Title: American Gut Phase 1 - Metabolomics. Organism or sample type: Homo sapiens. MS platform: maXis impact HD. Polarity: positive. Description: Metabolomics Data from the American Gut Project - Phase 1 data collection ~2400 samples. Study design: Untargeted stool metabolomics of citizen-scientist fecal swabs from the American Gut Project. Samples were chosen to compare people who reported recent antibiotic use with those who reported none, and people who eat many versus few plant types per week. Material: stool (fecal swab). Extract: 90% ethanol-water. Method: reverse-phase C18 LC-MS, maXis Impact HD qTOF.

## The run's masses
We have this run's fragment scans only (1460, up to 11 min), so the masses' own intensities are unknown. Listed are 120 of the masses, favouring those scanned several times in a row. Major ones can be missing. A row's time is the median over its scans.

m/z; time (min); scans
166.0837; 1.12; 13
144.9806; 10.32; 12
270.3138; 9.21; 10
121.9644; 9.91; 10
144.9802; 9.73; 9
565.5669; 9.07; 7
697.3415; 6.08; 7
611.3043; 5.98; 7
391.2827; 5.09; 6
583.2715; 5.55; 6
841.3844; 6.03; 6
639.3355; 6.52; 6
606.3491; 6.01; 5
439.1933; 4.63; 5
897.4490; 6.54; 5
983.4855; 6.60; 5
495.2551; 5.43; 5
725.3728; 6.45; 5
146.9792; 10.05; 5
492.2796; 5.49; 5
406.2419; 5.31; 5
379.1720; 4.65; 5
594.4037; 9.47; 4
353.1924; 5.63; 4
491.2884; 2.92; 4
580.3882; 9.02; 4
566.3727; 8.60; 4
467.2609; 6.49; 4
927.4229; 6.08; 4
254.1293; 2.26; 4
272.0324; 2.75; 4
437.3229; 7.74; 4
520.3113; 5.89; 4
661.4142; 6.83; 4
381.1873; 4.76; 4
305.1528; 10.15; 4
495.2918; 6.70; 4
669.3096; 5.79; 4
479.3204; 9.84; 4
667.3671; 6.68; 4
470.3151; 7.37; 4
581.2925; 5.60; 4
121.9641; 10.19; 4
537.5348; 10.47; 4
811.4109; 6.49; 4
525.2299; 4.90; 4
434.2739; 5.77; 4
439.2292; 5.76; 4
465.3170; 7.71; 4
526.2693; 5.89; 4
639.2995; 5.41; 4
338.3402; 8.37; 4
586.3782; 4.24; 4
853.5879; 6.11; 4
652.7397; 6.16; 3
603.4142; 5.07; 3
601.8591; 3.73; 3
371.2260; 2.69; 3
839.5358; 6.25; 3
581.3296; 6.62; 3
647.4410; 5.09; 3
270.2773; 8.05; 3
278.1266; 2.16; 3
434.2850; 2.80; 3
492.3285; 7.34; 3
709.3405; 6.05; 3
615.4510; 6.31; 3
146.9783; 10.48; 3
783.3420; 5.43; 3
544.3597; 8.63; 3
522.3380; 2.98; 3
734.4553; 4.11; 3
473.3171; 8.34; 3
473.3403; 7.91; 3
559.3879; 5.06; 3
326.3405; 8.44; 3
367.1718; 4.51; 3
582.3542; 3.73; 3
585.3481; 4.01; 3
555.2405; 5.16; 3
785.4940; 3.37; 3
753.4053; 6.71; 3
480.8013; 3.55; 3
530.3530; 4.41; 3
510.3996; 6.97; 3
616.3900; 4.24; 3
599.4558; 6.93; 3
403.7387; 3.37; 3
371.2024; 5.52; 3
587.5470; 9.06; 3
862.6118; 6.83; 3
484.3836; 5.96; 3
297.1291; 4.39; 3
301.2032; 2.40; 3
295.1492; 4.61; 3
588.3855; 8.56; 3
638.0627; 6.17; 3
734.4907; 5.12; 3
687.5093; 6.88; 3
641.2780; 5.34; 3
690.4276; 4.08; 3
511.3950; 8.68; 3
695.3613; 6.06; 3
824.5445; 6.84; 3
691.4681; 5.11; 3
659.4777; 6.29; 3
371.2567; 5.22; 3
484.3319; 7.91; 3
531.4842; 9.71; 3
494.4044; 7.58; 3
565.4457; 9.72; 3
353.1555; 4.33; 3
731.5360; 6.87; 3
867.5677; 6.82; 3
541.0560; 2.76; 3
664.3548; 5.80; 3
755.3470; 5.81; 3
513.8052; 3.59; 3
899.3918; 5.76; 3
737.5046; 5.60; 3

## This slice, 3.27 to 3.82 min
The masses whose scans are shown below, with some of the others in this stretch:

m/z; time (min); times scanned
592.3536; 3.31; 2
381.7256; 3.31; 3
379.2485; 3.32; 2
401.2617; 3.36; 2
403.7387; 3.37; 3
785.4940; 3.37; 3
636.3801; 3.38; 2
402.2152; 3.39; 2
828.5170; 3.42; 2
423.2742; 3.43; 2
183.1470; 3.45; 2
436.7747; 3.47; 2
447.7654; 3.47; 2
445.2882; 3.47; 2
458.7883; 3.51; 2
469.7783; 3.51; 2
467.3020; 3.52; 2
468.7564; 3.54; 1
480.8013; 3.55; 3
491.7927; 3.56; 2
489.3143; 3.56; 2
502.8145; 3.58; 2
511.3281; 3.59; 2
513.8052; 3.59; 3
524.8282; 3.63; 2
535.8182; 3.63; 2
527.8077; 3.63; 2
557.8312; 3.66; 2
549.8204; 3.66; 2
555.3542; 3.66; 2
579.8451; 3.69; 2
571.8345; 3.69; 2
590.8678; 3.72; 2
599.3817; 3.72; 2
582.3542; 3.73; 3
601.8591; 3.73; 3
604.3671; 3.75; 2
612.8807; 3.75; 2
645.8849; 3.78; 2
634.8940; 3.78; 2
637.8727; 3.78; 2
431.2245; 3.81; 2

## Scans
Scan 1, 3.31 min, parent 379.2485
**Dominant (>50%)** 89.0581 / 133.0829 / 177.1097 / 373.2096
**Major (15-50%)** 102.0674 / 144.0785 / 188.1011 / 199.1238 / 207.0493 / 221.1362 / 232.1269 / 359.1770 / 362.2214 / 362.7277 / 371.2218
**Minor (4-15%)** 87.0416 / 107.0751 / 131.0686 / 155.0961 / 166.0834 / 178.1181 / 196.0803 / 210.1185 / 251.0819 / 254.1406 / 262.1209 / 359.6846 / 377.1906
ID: Ion formula probably C22H35O5+. This scan alone may not settle the call. Some main peaks are unassigned, so the spectrum may be mixed.

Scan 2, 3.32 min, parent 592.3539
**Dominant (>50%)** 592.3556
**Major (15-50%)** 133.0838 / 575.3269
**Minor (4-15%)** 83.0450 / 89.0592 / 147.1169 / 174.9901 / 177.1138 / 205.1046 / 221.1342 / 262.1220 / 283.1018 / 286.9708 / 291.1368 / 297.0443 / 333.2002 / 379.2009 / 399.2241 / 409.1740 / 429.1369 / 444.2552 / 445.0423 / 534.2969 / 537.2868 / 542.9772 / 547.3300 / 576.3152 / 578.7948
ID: Ion formula probably C25H54NO14+. This scan alone may not settle the call.

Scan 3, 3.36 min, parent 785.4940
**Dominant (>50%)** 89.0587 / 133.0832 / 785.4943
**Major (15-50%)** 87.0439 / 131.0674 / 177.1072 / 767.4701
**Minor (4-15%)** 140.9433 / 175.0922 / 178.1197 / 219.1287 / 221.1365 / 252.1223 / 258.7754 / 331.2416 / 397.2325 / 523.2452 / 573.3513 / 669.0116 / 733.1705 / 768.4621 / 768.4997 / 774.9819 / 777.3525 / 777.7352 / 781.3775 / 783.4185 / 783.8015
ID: Ion formula probably C34H74NO18+. What was isolated is the M+1 isotope of that ion.

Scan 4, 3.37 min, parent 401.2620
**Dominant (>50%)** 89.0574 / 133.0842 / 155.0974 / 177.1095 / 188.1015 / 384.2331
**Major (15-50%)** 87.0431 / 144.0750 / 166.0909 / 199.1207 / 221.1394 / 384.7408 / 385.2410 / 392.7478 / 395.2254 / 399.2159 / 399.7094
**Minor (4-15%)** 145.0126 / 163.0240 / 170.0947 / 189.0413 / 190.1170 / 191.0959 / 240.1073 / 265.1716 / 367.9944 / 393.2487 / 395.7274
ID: Neutral losses: NH3 to 384.2331. Small ions: 87.0431 C4H7O2+. No confident formula. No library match.

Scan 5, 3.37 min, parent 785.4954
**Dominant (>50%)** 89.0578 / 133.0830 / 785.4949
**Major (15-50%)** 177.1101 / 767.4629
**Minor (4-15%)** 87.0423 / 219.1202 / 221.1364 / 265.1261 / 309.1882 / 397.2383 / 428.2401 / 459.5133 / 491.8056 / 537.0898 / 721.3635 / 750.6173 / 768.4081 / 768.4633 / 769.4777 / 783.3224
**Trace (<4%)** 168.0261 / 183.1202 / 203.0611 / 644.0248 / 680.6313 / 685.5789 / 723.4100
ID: Ion formula probably C34H74NO18+. What was isolated is the M+1 isotope of that ion.

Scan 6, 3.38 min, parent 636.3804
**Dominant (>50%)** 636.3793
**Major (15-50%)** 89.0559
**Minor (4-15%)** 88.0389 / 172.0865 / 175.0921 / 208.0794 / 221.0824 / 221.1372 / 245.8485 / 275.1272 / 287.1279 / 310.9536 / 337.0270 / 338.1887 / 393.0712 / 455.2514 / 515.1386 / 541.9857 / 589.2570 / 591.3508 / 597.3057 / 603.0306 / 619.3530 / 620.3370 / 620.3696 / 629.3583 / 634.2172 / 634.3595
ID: Ion formula probably C27H58NO15+. This scan alone may not settle the call.

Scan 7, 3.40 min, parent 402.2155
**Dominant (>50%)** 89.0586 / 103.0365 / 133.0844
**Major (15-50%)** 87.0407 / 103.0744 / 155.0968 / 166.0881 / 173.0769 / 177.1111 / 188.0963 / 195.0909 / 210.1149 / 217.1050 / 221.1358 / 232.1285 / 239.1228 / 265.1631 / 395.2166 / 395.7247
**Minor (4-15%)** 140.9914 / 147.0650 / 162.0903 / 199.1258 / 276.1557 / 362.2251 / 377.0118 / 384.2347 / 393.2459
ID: Probably not a sample metabolite as such: magnesium adduct ion, MgC12H34N4O9+. Confidence 0.68.

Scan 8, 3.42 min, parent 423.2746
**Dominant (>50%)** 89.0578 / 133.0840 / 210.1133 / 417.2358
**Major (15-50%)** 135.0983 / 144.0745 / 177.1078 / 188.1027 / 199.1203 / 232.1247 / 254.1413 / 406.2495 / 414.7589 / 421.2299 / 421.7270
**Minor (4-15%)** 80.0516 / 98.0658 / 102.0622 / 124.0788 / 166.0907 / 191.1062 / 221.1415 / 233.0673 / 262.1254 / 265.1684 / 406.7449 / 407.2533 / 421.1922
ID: Ion formula probably C24H39O6+. This scan alone may not settle the call. Some main peaks are unassigned, so the spectrum may be mixed.

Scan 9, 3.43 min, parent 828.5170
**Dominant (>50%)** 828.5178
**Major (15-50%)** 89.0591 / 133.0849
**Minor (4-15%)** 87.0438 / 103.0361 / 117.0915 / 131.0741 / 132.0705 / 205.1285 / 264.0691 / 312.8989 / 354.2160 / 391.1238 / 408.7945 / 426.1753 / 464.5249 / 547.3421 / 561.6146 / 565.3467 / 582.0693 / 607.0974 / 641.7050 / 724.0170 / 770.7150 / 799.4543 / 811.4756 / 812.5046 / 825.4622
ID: Ion formula probably C36H78NO19+.

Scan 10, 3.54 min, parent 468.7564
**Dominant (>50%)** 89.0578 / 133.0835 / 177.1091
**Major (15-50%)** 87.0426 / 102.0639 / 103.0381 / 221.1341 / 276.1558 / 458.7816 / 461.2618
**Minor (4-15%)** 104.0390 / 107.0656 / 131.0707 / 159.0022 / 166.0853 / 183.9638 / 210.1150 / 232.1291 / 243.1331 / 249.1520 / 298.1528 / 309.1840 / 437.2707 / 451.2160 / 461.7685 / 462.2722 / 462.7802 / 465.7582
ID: Small ions: 131.0707 C6H11O3+, 103.0381 C4H7O3+. No confident formula. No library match.

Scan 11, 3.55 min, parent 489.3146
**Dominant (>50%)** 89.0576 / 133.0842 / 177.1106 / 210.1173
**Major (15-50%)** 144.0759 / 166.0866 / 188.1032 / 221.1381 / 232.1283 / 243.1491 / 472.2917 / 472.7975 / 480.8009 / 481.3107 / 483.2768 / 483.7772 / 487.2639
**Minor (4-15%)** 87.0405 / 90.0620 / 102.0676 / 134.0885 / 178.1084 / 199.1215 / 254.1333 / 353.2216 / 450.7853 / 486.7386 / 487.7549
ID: Small ions: 144.0759 C5H10N3O2+. No confident formula. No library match.

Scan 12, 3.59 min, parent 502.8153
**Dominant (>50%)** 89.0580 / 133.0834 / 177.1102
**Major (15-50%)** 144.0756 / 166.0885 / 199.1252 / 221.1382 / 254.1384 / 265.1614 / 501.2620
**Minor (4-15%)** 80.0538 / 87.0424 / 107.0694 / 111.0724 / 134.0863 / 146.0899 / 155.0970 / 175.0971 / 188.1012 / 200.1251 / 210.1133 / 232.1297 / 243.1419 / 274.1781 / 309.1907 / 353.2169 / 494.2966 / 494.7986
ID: Small ions: 144.0756 C5H10N3O2+, 107.0694 C4H11O3+. No confident formula. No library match.

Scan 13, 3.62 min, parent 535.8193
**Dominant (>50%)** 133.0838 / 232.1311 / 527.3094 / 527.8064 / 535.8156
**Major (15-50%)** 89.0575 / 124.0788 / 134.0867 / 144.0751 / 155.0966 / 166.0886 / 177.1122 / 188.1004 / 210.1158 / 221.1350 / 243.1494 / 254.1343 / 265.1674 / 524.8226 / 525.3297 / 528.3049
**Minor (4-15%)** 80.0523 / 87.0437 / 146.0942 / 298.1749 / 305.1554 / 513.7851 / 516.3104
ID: Small ions: 87.0437 C4H7O2+. No confident formula. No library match.

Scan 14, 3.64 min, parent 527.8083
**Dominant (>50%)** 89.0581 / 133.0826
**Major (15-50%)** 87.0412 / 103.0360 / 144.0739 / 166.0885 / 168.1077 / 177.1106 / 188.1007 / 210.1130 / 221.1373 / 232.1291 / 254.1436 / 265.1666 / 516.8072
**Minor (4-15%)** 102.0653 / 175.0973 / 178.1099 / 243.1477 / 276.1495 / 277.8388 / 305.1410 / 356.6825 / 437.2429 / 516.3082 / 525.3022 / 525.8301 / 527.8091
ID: Small ions: 102.0653 C3H8N3O+. No confident formula. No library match.

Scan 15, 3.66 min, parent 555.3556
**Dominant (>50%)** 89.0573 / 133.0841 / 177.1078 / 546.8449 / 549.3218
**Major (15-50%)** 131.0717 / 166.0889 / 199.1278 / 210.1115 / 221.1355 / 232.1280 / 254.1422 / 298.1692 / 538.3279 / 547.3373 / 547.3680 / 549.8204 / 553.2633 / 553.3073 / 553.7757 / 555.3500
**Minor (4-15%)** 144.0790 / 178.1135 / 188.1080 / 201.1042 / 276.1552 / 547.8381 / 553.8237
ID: Ion formula probably C30H51O9+. This scan alone may not settle the call. Some main peaks are unassigned, so the spectrum may be mixed.

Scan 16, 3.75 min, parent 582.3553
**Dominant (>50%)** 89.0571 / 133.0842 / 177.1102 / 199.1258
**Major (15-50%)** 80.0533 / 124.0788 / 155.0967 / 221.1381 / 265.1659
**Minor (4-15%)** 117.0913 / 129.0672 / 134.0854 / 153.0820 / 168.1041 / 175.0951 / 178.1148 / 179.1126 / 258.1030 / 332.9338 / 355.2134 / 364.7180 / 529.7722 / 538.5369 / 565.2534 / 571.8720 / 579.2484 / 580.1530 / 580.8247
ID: Small ions: 117.0913 C6H13O2+. No confident formula. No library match.

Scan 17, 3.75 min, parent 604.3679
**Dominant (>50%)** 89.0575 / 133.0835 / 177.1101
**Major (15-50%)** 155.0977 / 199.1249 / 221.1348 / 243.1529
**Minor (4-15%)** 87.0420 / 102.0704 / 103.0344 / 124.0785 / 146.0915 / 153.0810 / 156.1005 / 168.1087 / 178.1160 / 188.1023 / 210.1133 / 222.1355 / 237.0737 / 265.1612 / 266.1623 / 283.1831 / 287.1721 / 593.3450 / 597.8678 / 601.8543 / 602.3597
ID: The ion is C30H54NO11+. This scan alone may not settle the call. Some main peaks are unassigned, so the spectrum may be mixed.

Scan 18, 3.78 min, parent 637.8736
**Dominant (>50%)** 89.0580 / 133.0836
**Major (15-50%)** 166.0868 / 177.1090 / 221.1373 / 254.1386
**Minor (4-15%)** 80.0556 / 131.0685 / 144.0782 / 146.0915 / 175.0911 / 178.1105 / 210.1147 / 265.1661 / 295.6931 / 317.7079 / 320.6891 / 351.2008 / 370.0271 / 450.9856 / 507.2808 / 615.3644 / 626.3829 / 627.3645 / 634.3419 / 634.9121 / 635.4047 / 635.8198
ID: Small ions: 166.0868 C9H12NO2+, 146.0915 C5H12N3O2+. No confident formula. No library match.

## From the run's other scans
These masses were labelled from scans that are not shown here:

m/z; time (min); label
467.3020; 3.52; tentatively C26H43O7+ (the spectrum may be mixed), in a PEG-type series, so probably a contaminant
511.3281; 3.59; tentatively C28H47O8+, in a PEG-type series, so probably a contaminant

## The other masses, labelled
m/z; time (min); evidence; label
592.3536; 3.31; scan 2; tentatively C25H54NO14+
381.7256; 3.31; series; likely a PEG-type polymer or detergent, in a series with steps of C2H4O
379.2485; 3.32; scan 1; tentatively C22H35O5+ (the spectrum may be mixed), in a PEG-type series, so probably a contaminant
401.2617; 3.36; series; likely a PEG-type polymer or detergent, in a series with steps of C2H4O
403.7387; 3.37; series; likely a PEG-type polymer or detergent, in a series with steps of C2H4O
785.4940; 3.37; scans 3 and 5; perhaps an isotope peak of C34H74NO18+
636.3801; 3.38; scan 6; tentatively C27H58NO15+
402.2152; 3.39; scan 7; probably a magnesium adduct ion, in a PEG-type series, so probably a contaminant
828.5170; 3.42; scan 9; tentatively C36H78NO19+
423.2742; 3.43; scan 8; tentatively C24H39O6+ (the spectrum may be mixed), in a PEG-type series, so probably a contaminant
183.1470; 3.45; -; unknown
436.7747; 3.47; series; likely a PEG-type polymer or detergent, in a series with steps of C2H4O
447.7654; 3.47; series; likely a PEG-type polymer or detergent, in a series with steps of C2H4O
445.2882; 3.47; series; likely a PEG-type polymer or detergent, in a series with steps of C2H4O
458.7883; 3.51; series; likely a PEG-type polymer or detergent, in a series with steps of C2H4O
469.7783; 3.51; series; likely a PEG-type polymer or detergent, in a series with steps of C2H4O
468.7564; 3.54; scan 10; unknown
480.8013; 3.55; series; likely a PEG-type polymer or detergent, in a series with steps of C2H4O
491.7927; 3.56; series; likely a PEG-type polymer or detergent, in a series with steps of C2H4O
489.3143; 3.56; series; likely a PEG-type polymer or detergent, in a series with steps of C2H4O
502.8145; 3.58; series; likely a PEG-type polymer or detergent, in a series with steps of C2H4O
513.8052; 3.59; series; likely a PEG-type polymer or detergent, in a series with steps of C2H4O
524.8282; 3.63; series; likely a PEG-type polymer or detergent, in a series with steps of C2H4O
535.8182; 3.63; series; likely a PEG-type polymer or detergent, in a series with steps of C2H4O
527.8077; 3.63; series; likely a PEG-type polymer or detergent, in a series with steps of C2H4O
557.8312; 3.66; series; likely a PEG-type polymer or detergent, in a series with steps of C2H4O
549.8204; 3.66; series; likely a PEG-type polymer or detergent, in a series with steps of C2H4O
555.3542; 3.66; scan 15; tentatively C30H51O9+ (the spectrum may be mixed), in a PEG-type series, so probably a contaminant
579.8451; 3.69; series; likely a PEG-type polymer or detergent, in a series with steps of C2H4O
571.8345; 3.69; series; likely a PEG-type polymer or detergent, in a series with steps of C2H4O
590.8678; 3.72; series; likely a PEG-type polymer or detergent, in a series with steps of C2H4O
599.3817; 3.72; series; likely a PEG-type polymer or detergent, in a series with steps of C2H4O
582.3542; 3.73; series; likely a PEG-type polymer or detergent, in a series with steps of C2H4O
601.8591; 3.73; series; likely a PEG-type polymer or detergent, in a series with steps of C2H4O
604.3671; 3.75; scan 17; probably C30H54NO11+ (the spectrum may be mixed), in a PEG-type series, so probably a contaminant
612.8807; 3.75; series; likely a PEG-type polymer or detergent, in a series with steps of C2H4O
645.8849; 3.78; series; likely a PEG-type polymer or detergent, in a series with steps of C2H4O
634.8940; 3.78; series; likely a PEG-type polymer or detergent, in a series with steps of C2H4O
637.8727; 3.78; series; likely a PEG-type polymer or detergent, in a series with steps of C2H4O
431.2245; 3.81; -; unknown